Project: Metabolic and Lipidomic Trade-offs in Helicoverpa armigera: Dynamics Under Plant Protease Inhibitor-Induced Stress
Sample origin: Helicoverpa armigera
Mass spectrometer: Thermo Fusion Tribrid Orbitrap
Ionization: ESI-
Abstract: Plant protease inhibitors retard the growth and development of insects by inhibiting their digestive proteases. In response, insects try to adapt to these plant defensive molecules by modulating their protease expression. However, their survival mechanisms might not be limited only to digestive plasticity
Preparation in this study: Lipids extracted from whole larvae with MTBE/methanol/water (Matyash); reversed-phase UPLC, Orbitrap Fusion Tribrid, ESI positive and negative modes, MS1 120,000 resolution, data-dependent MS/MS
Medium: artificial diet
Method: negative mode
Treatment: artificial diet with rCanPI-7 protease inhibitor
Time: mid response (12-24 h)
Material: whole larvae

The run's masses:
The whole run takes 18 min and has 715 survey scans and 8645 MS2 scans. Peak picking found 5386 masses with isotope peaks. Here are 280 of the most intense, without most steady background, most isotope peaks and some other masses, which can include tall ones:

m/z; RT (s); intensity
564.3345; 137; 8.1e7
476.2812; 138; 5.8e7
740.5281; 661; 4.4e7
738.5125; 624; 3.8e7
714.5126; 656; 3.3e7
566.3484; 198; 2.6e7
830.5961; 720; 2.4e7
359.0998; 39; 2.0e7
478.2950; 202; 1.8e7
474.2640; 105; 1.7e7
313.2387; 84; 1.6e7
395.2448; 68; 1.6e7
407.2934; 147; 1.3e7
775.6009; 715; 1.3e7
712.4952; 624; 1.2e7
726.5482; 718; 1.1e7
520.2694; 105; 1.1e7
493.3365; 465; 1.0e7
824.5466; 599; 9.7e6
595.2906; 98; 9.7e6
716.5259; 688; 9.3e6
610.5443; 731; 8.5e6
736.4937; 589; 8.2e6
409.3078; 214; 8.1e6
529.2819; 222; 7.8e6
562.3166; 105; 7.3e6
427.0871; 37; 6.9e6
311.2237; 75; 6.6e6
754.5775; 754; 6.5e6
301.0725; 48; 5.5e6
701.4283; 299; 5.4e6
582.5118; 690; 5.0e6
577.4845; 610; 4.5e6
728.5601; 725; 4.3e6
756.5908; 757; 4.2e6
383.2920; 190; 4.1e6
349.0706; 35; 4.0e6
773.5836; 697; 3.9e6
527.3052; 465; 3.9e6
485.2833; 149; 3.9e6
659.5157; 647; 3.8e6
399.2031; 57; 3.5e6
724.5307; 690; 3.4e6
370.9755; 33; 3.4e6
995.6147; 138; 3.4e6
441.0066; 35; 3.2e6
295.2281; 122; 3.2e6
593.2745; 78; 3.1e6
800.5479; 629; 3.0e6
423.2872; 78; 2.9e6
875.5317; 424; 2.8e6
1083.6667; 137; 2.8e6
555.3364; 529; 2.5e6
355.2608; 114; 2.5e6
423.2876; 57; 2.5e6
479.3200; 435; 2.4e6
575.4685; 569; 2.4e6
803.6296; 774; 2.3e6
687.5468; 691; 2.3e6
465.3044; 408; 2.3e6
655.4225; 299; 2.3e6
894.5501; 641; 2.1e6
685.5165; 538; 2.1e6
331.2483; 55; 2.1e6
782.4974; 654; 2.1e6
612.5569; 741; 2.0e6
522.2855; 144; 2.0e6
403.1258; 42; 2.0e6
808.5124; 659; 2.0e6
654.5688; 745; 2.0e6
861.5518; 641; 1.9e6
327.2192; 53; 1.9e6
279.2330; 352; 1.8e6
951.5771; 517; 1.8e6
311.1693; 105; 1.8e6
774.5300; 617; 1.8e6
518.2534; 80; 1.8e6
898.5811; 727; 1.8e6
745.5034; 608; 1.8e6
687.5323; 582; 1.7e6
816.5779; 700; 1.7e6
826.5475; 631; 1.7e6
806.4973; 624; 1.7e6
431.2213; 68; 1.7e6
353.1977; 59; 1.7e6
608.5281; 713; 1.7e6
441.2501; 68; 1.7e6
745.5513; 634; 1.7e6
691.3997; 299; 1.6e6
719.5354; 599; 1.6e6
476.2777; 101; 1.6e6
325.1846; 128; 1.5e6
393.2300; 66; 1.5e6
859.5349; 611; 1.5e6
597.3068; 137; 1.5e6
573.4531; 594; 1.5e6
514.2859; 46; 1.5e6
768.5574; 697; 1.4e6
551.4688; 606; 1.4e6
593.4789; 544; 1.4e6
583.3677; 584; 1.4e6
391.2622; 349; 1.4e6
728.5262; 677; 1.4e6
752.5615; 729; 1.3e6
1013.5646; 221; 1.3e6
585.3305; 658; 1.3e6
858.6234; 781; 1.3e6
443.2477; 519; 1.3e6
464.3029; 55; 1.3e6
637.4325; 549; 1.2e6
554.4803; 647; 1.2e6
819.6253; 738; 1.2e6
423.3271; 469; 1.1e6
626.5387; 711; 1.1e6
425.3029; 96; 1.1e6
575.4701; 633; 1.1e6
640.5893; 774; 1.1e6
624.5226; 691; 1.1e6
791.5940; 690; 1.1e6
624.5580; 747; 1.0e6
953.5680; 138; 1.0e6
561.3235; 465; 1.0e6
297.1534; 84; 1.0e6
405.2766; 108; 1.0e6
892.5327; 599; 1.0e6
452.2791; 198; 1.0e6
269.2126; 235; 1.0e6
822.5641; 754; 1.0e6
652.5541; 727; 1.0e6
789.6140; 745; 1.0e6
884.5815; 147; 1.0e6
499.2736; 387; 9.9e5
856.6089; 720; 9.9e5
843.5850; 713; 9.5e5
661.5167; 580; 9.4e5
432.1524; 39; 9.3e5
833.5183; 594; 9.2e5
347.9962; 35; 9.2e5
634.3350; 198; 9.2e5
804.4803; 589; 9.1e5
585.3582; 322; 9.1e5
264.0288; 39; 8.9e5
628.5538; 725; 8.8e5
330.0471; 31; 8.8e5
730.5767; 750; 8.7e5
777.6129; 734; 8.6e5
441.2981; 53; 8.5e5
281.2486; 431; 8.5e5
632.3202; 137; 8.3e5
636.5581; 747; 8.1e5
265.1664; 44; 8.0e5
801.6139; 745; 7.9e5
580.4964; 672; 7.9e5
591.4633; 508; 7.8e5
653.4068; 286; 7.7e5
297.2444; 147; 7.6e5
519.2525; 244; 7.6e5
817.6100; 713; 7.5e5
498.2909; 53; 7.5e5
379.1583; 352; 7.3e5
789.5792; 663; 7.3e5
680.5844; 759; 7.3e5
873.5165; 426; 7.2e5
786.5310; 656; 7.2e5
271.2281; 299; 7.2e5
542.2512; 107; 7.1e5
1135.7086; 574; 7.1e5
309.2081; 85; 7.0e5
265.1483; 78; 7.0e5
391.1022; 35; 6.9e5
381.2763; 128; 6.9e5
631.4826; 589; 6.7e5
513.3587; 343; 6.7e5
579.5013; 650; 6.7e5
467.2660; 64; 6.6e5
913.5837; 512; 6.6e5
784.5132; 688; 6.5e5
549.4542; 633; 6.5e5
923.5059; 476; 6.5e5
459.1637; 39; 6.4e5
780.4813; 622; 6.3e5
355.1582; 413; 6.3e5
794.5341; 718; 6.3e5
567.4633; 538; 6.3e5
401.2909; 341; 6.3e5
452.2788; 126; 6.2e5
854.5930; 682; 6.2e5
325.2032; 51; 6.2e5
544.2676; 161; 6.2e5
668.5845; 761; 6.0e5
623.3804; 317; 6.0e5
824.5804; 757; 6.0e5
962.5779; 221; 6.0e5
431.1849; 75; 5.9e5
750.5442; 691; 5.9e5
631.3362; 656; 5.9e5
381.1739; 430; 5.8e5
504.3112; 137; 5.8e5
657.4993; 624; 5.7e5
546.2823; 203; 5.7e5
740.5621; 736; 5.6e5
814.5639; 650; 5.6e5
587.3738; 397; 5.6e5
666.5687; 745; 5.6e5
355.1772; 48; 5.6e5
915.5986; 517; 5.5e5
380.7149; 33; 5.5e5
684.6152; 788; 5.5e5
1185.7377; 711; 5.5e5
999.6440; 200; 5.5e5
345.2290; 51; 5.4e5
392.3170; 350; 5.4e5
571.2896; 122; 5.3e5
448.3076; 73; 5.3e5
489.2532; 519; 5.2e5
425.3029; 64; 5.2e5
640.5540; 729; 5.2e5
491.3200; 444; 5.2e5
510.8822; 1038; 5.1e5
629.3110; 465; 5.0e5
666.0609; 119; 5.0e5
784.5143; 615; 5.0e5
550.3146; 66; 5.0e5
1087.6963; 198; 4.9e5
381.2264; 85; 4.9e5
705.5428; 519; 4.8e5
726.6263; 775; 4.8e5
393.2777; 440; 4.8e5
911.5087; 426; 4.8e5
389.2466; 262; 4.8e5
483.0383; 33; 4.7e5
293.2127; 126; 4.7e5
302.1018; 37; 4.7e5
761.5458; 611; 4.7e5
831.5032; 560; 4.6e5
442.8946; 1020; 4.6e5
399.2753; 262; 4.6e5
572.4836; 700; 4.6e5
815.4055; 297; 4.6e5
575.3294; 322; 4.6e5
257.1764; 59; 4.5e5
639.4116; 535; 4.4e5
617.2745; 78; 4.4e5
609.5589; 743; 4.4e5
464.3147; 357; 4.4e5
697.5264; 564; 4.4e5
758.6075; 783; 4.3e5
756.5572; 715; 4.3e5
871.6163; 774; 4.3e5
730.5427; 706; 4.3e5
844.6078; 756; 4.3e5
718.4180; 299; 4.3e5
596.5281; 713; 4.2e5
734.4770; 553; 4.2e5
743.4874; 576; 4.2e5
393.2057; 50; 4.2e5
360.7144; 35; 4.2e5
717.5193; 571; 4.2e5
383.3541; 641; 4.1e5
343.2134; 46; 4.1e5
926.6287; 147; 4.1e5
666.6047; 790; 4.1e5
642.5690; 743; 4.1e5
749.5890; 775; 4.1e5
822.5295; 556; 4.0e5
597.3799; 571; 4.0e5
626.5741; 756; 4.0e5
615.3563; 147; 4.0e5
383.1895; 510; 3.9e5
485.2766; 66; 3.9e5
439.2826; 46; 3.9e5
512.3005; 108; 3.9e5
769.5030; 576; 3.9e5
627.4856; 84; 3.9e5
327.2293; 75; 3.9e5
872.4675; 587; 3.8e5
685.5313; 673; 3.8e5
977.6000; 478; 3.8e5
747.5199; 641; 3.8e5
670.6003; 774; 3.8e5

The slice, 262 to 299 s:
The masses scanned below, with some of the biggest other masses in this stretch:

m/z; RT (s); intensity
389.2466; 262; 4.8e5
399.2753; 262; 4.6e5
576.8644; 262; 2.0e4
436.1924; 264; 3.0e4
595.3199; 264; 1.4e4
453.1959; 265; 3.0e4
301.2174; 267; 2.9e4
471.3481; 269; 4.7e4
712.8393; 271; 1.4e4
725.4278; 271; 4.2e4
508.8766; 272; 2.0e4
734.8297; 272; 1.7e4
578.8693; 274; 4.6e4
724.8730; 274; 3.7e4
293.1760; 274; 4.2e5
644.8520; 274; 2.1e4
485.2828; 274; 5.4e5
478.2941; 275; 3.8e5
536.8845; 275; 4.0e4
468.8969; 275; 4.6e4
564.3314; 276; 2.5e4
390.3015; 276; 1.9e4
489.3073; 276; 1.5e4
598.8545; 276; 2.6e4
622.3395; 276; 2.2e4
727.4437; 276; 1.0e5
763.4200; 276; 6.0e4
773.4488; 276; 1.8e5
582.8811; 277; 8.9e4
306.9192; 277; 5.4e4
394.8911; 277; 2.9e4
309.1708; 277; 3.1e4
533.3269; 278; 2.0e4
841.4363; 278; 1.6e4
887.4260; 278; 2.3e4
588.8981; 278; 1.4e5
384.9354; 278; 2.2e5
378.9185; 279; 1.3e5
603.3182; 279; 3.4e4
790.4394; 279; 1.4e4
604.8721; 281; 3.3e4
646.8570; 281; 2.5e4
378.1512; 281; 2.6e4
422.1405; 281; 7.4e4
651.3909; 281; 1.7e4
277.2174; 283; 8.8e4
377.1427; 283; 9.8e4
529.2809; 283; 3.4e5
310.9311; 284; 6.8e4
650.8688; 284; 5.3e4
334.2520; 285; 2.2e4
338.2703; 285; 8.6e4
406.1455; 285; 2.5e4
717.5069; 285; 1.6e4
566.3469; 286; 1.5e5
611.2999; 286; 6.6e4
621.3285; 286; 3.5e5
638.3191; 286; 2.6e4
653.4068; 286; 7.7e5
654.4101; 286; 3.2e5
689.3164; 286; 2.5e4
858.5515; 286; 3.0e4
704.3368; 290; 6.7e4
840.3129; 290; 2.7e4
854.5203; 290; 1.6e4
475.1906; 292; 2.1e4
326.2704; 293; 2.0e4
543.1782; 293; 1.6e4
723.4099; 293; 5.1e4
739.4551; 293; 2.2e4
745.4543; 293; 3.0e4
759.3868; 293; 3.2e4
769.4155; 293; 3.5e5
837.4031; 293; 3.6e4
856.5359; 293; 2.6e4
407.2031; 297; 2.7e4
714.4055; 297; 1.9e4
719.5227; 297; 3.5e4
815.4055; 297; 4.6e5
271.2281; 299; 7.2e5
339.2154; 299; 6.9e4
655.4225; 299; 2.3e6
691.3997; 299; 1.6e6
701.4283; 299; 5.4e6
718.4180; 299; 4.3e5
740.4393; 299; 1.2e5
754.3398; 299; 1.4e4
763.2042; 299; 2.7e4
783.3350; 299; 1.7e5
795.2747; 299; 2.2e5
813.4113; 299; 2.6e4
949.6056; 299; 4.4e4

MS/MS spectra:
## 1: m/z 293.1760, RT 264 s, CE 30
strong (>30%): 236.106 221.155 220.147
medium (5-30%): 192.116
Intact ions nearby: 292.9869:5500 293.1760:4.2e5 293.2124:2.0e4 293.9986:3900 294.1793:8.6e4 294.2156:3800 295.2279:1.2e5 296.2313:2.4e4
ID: Precursor ion composition C17H25O4-; no structure assigned.
Peaks: 236.106: C13H16O4-• | 221.155: C14H21O2- loss of C3H4O2 | 220.147: C14H20O2-•

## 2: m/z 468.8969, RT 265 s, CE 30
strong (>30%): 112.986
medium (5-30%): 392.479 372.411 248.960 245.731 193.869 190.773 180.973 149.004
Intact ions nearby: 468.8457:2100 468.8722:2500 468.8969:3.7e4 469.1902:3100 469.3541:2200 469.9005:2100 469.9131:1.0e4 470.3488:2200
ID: Probably not a sample metabolite as such: salt cluster ion, C7H3O10F6Na3K-. Estimated probability 0.67.

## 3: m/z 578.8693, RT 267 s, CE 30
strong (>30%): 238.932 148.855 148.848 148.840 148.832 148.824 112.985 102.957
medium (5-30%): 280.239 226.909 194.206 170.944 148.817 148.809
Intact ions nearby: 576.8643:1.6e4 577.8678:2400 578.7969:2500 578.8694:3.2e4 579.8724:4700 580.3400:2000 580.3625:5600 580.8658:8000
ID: Likely inorganic or metal-containing ion. Estimated probability 0.80.

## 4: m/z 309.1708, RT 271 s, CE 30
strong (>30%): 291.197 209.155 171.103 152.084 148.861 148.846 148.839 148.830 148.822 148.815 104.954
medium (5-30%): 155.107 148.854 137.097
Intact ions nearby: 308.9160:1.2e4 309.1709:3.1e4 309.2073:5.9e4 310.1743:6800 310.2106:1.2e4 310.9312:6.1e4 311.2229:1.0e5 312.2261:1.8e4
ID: Ion formula probably C17H25O5-. The call may need more than this one scan. Some main peaks are unassigned, so the spectrum may be mixed. The spectrum may be mixed.

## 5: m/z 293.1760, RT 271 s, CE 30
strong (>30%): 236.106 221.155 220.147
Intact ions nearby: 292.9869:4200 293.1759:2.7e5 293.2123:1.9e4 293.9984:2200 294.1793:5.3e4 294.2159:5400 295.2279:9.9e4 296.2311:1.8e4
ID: Level 4: C17H25O4-.
Peaks: 236.106: C13H16O4-• | 221.155: C14H21O2- loss of C3H4O2 | 220.147: C14H20O2-•

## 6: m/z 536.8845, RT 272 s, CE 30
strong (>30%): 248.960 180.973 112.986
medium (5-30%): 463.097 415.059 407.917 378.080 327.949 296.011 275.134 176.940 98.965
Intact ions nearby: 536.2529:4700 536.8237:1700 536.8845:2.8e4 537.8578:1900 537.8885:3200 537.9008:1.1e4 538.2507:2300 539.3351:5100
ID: Likely inorganic or metal-containing ion. Estimated probability 0.80.

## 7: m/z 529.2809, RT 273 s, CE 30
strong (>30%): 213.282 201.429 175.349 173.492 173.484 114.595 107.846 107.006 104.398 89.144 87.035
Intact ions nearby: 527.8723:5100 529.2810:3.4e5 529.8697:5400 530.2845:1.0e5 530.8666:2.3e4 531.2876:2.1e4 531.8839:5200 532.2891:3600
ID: Ion formula probably C30H41O8-. A better scan would help confirm this. Some main peaks are unassigned, so the spectrum may be mixed.

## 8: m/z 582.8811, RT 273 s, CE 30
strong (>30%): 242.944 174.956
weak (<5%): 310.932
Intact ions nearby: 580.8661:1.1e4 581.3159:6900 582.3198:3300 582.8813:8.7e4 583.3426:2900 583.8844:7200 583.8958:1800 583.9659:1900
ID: Likely inorganic or metal-containing ion. Estimated probability 0.80.

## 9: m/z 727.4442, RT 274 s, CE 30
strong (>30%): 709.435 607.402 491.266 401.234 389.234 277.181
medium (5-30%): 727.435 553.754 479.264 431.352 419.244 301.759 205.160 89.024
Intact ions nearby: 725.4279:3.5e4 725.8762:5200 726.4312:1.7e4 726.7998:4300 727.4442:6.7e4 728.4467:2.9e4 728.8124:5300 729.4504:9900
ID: Ion C42H63O10-, likely [M-H]- of C42H64O10; structure open. Estimated probability 0.92.
Peaks: 727.435: C42H63O10- (precursor) | 709.435: C42H61O9- loss of H2O | 607.402: C38H55O6- | 491.266: C27H39O8- | 479.264: C26H39O8- | 431.352: C28H47O3- | 419.244: C24H35O6- | 401.234: C24H33O5- | 389.234: C23H33O5- | 277.181: C17H25O3- | 205.160: C14H21O- | 89.024: C3H5O3-

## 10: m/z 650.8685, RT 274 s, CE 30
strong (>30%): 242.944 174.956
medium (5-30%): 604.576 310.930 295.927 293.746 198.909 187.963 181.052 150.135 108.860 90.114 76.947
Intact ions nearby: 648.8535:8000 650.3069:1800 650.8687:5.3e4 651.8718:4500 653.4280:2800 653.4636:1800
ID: Likely inorganic or metal-containing ion. A better scan would help confirm this. Estimated probability 0.78.

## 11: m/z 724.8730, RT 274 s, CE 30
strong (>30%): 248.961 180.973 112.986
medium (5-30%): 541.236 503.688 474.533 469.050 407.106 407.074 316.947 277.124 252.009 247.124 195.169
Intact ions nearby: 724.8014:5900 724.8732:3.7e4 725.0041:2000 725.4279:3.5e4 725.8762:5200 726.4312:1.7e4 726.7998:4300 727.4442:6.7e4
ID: Probably not a sample metabolite as such: salt cluster ion, C11H7O18F6Na8-. Estimated probability 0.87. The spectrum may be mixed.

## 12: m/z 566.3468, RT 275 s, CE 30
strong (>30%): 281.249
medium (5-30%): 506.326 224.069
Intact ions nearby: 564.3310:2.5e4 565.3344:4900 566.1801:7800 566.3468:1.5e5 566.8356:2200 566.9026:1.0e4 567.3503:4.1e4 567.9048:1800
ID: LPC 18:1, C26H52NO7P, [M+HCOO]-; lysophosphatidylcholine by its class-specific fragments.
Peaks: 506.326: C25H49NO7P- loss of C2H4O2 | 281.249: C18H33O2- | 224.069: C7H15NO5P-

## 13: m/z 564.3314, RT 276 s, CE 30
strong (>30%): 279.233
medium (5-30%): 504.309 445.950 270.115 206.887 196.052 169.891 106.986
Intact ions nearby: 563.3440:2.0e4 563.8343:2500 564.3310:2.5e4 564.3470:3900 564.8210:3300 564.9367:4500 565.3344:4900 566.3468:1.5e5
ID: Lipid: LPC 18:2 (C26H50NO7P, [M+HCOO]-).
Peaks: 504.309: C25H47NO7P- loss of C2H4O2 | 279.233: C18H31O2-

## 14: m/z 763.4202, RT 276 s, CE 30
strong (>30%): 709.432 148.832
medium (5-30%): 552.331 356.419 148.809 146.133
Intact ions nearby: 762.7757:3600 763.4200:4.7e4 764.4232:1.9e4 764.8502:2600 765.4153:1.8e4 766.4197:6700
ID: Elutes with scan 9, and together they fit one molecule, C42H64O10, as [M-H]- there and [M+Cl]- here. The ion is then C42H64ClO10-.

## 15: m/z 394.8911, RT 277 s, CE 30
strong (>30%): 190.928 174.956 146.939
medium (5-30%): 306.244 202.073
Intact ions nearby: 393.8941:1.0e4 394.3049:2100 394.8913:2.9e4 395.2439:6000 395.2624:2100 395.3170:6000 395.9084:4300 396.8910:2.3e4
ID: Likely inorganic or metal-containing ion. A better scan would help confirm this. Estimated probability 0.78.

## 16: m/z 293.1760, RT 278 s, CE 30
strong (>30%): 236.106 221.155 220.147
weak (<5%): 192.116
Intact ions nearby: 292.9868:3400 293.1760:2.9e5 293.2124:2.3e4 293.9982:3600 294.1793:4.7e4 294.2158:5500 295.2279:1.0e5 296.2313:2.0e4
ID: Precursor ion composition C17H25O4-; no structure assigned.
Peaks: 236.106: C13H16O4-• | 221.155: C14H21O2- loss of C3H4O2 | 220.147: C14H20O2-•

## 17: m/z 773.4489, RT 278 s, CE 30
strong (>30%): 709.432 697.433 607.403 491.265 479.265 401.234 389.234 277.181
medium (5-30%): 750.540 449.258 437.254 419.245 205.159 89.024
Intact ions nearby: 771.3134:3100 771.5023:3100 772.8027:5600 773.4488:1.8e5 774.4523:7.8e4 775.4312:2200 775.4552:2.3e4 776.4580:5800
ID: Comes out with scan 9, and together they fit one molecule, C42H64O10, as [M-H]- there and [M+HCOO]- here. That would make the ion C43H65O12-.
Peaks: 709.432: C42H61O9- loss of CH2O2 + H2O | 697.433: C41H61O9- loss of C2H4O3 | 491.265: C27H39O8- | 479.265: C26H39O8- | 437.254: C24H37O7- | 419.245: C24H35O6- | 401.234: C24H33O5- | 389.234: C23H33O5- | 277.181: C17H25O3- | 205.159: C14H21O- | 89.024: C3H5O3-

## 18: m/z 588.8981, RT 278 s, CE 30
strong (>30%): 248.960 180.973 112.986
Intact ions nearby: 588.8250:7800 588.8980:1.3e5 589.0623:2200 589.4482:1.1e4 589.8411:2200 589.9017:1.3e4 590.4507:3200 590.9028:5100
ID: Likely inorganic or metal-containing ion. Estimated probability 0.80.

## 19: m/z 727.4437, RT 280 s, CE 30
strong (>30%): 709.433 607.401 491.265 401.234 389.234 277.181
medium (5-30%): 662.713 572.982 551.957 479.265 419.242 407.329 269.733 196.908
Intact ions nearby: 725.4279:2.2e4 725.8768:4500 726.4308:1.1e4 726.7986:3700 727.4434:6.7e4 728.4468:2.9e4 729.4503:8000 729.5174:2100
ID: Ion C42H63O10-, likely [M-H]- of C42H64O10; structure open. Estimated probability 0.92.
Peaks: 709.433: C42H61O9- loss of H2O | 607.401: C38H55O6- | 491.265: C27H39O8- | 479.265: C26H39O8- | 419.242: C24H35O6- | 401.234: C24H33O5- | 389.234: C23H33O5- | 277.181: C17H25O3-

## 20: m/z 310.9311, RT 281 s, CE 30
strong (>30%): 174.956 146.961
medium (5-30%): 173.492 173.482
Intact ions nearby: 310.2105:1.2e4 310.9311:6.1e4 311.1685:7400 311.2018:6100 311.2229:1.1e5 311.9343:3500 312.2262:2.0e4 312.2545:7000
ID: Likely inorganic or metal-containing ion. A better scan would help confirm this. Estimated probability 0.78. The spectrum may be mixed.

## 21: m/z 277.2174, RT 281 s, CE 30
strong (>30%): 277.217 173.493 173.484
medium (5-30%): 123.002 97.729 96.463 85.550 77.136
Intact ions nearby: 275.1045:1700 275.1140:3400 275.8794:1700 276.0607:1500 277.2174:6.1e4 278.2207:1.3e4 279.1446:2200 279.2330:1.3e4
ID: Ion formula probably C18H29O2-. A better scan would help confirm this. Some main peaks are unassigned, so the spectrum may be mixed.

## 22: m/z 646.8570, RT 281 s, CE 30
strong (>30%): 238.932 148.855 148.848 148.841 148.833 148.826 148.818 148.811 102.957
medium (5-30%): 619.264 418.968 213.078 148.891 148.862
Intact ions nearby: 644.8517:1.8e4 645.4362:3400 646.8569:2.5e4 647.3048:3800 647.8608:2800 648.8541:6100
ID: Likely inorganic or metal-containing ion. Estimated probability 0.80.

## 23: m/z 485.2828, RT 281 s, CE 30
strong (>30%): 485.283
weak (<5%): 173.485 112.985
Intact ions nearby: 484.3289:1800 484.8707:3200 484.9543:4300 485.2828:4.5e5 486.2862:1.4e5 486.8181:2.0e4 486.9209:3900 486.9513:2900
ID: Ion formula probably C36H37O-. May be an in-source fragment.

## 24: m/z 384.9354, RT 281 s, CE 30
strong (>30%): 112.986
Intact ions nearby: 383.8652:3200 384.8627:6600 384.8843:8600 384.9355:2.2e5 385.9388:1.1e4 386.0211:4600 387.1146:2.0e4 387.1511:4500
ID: Probably not a sample metabolite as such: salt cluster ion, C6O6F9Na2-. Estimated probability 0.96.

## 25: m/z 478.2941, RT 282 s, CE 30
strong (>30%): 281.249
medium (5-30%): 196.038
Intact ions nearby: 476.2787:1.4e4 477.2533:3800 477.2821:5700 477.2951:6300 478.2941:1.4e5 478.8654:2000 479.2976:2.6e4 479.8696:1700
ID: lysophosphatidylethanolamine; LPE 18:1; C23H46NO7P; [M-H]-.
Peaks: 281.249: C18H33O2- | 196.038: C5H11NO5P-

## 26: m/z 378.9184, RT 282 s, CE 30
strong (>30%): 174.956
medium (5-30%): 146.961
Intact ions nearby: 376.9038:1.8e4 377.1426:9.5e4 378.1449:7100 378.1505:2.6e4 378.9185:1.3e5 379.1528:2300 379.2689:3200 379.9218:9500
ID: Likely inorganic or metal-containing ion. A better scan would help confirm this. Estimated probability 0.78.

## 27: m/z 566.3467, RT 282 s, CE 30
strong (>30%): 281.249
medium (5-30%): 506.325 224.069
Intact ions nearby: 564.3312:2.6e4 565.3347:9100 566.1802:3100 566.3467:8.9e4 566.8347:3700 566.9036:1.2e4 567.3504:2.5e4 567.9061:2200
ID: Level 3: LPC 18:1 | C26H52NO7P | [M+HCOO]-.
Peaks: 506.325: C25H49NO7P- loss of C2H4O2 | 281.249: C18H33O2- | 224.069: C7H15NO5P-

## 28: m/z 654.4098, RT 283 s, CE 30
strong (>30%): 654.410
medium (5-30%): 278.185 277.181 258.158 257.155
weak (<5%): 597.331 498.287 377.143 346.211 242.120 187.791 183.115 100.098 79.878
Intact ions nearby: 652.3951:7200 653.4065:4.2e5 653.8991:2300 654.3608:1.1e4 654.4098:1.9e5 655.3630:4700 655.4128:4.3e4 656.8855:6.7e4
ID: Ion formula probably C39H57O8-. What was isolated is the M+1 isotope of that ion.

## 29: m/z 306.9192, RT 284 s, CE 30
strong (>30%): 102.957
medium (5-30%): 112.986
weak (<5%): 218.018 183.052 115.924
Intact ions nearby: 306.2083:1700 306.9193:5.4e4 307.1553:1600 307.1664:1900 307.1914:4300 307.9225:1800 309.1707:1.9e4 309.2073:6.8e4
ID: Likely inorganic or metal-containing ion. Estimated probability 0.65.

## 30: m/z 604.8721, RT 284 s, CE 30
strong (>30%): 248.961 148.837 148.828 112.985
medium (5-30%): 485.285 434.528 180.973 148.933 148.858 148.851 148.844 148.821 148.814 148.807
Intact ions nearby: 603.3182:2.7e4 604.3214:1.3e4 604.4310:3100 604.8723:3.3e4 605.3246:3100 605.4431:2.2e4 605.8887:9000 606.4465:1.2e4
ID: Likely inorganic or metal-containing ion. Estimated probability 0.80. The spectrum may be mixed.

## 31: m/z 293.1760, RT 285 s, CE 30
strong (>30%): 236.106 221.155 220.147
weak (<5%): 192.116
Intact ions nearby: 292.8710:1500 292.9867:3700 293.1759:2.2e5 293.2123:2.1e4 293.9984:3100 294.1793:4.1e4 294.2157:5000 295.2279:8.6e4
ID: Formula only (level 4): ion C17H25O4-; adduct uncertain.
Peaks: 236.106: C13H16O4-• | 221.155: C14H21O2- loss of C3H4O2 | 220.147: C14H20O2-•

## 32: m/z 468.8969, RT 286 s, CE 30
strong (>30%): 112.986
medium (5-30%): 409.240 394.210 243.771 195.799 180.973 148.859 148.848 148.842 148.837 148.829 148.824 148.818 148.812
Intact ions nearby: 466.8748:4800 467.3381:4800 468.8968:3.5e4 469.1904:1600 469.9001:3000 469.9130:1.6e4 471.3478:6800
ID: Likely inorganic or metal-containing ion. Estimated probability 0.80.

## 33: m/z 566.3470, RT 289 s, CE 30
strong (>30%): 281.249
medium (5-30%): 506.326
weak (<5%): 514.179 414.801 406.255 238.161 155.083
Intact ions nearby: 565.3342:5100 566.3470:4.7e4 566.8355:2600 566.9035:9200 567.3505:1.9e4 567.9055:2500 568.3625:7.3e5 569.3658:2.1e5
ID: Lipid: LPC 18:1 (C26H52NO7P, [M+HCOO]-). The chain is known only by its carbons and double bonds.
Peaks: 506.326: C25H49NO7P- loss of C2H4O2 | 281.249: C18H33O2- | 238.161: C17H20N-

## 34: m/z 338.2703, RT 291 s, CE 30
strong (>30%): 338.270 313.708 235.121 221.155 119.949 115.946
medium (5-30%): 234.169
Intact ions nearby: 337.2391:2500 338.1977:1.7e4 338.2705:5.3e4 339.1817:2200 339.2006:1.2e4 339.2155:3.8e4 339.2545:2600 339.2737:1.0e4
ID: Ion formula probably C20H36NO3-. Some main peaks are unassigned, so the spectrum may be mixed.

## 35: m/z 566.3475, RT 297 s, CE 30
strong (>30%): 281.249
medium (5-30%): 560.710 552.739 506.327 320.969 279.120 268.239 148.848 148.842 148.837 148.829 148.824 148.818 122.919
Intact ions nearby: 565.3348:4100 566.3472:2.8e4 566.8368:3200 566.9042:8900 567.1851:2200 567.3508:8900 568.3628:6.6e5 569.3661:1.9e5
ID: [M+HCOO]- of LPC 18:1, C26H52NO7P (rule-based lipid annotation).
Peaks: 506.327: C25H49NO7P- loss of C2H4O2 | 281.249: C18H33O2-

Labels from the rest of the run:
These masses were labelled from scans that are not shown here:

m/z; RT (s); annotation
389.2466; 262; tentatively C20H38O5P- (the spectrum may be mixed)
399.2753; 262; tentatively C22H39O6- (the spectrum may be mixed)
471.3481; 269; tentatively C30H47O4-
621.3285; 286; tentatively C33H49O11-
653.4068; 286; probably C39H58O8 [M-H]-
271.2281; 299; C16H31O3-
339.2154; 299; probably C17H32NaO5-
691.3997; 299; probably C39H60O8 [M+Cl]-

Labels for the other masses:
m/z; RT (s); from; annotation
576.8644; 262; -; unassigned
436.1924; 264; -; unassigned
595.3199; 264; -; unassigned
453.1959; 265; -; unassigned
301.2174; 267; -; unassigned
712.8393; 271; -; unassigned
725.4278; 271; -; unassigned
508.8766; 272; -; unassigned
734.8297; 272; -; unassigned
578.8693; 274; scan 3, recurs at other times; probably an inorganic or metal-containing ion (perhaps background, or a peak's tail)
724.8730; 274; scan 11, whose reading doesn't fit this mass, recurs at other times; unassigned (perhaps background, or a peak's tail)
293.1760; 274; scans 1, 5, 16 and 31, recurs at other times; C17H25O4- (perhaps background, or a peak's tail)
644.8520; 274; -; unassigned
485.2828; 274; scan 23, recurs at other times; tentatively C36H37O- (perhaps background, or a peak's tail)
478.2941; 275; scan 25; LPE 18:1, C23H46NO7P [M-H]-
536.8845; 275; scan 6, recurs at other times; probably an inorganic or metal-containing ion (perhaps background, or a peak's tail)
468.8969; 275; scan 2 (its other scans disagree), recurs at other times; probably a salt cluster ion (perhaps background, or a peak's tail)
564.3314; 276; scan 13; LPC 18:2, C26H50NO7P [M+HCOO]-
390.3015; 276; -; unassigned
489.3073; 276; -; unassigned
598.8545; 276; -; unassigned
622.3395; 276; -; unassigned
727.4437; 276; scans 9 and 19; probably C42H64O10 [M-H]-
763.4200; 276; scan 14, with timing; probably [M+Cl]- of the molecule that gives 727.4437 (C42H64O10)
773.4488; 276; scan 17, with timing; probably [M+HCOO]- of the molecule that gives 727.4437 (C42H64O10)
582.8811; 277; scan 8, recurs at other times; probably an inorganic or metal-containing ion (perhaps background, or a peak's tail)
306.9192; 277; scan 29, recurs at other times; probably an inorganic or metal-containing ion (perhaps background, or a peak's tail)
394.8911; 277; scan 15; probably an inorganic or metal-containing ion
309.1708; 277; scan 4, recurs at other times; tentatively C17H25O5- (the spectrum may be mixed) (perhaps background, or a peak's tail)
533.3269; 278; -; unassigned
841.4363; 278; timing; probably [M+CF3COO]- of the molecule that gives 727.4437 (C42H64O10)
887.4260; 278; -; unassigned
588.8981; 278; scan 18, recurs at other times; probably an inorganic or metal-containing ion (perhaps background, or a peak's tail)
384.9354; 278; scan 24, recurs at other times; probably a salt cluster ion (perhaps background, or a peak's tail)
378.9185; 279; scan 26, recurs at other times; probably an inorganic or metal-containing ion (perhaps background, or a peak's tail)
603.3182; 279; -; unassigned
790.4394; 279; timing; probably [M+NO3]- of the molecule that gives 727.4437 (C42H64O10)
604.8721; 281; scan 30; probably an inorganic or metal-containing ion
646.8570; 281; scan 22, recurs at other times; probably an inorganic or metal-containing ion (perhaps background, or a peak's tail)
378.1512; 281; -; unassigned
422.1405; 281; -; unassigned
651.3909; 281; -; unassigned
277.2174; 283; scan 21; tentatively C18H29O2- (the spectrum may be mixed)
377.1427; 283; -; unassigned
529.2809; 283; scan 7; tentatively C30H41O8- (the spectrum may be mixed)
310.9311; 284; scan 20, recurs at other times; probably an inorganic or metal-containing ion (perhaps background, or a peak's tail)
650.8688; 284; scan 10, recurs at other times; probably an inorganic or metal-containing ion (perhaps background, or a peak's tail)
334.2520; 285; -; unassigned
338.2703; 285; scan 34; tentatively C20H36NO3- (the spectrum may be mixed)
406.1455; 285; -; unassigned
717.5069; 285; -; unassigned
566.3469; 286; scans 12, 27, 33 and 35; LPC 18:1, C26H52NO7P [M+HCOO]-
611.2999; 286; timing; probably [M+Cl]- of the molecule that gives 621.3285 (tentatively C32H48O9)
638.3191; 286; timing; probably [M+NO3]- of the molecule that gives 621.3285 (tentatively C32H48O9)
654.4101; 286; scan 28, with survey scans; probably an isotope peak of 653.4068
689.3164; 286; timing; probably [M+HCOO+HCOONa]- of the molecule that gives 621.3285 (tentatively C32H48O9)
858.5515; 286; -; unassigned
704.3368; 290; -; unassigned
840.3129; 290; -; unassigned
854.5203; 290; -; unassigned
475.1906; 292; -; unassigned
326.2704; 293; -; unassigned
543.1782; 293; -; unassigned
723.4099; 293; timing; probably [M-H+HCOONa]- of the molecule that gives 691.3997 (C39H60O8)
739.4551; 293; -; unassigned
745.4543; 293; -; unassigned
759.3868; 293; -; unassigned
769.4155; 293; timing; probably [M+CF3COO]- of the molecule that gives 691.3997 (C39H60O8)
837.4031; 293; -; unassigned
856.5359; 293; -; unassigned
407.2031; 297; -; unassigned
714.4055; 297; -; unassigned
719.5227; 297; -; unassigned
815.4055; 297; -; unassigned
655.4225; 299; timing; probably [M-H]- of the molecule that gives 691.3997 (C39H60O8)
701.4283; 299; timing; probably [M+HCOO]- of the molecule that gives 691.3997 (C39H60O8)
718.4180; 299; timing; probably [M+NO3]- of the molecule that gives 691.3997 (C39H60O8)
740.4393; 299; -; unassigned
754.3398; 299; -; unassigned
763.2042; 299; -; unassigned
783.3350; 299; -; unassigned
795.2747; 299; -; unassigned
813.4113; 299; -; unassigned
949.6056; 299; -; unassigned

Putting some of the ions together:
- At 276 s, 5 masses probably come from one molecule, C42H64O10: 727.4437 [M-H]-, 773.4488 [M+HCOO]-, 763.4200 [M+Cl]-, 790.4394 [M+NO3]- and 841.4363 [M+CF3COO]-.
- At 286 s, 4 masses probably come from one molecule, C32H48O9: 621.3285 [M+HCOO]-, 611.2999 [M+Cl]-, 638.3191 [M+NO3]- and 689.3164 [M+HCOO+HCOONa]-.
- At 299 s, 6 masses probably come from one molecule, C39H60O8: 691.3997 [M+Cl]-, 655.4225 [M-H]-, 701.4283 [M+HCOO]-, 718.4180 [M+NO3]-, 723.4099 [M-H+HCOONa]- and 769.4155 [M+CF3COO]-.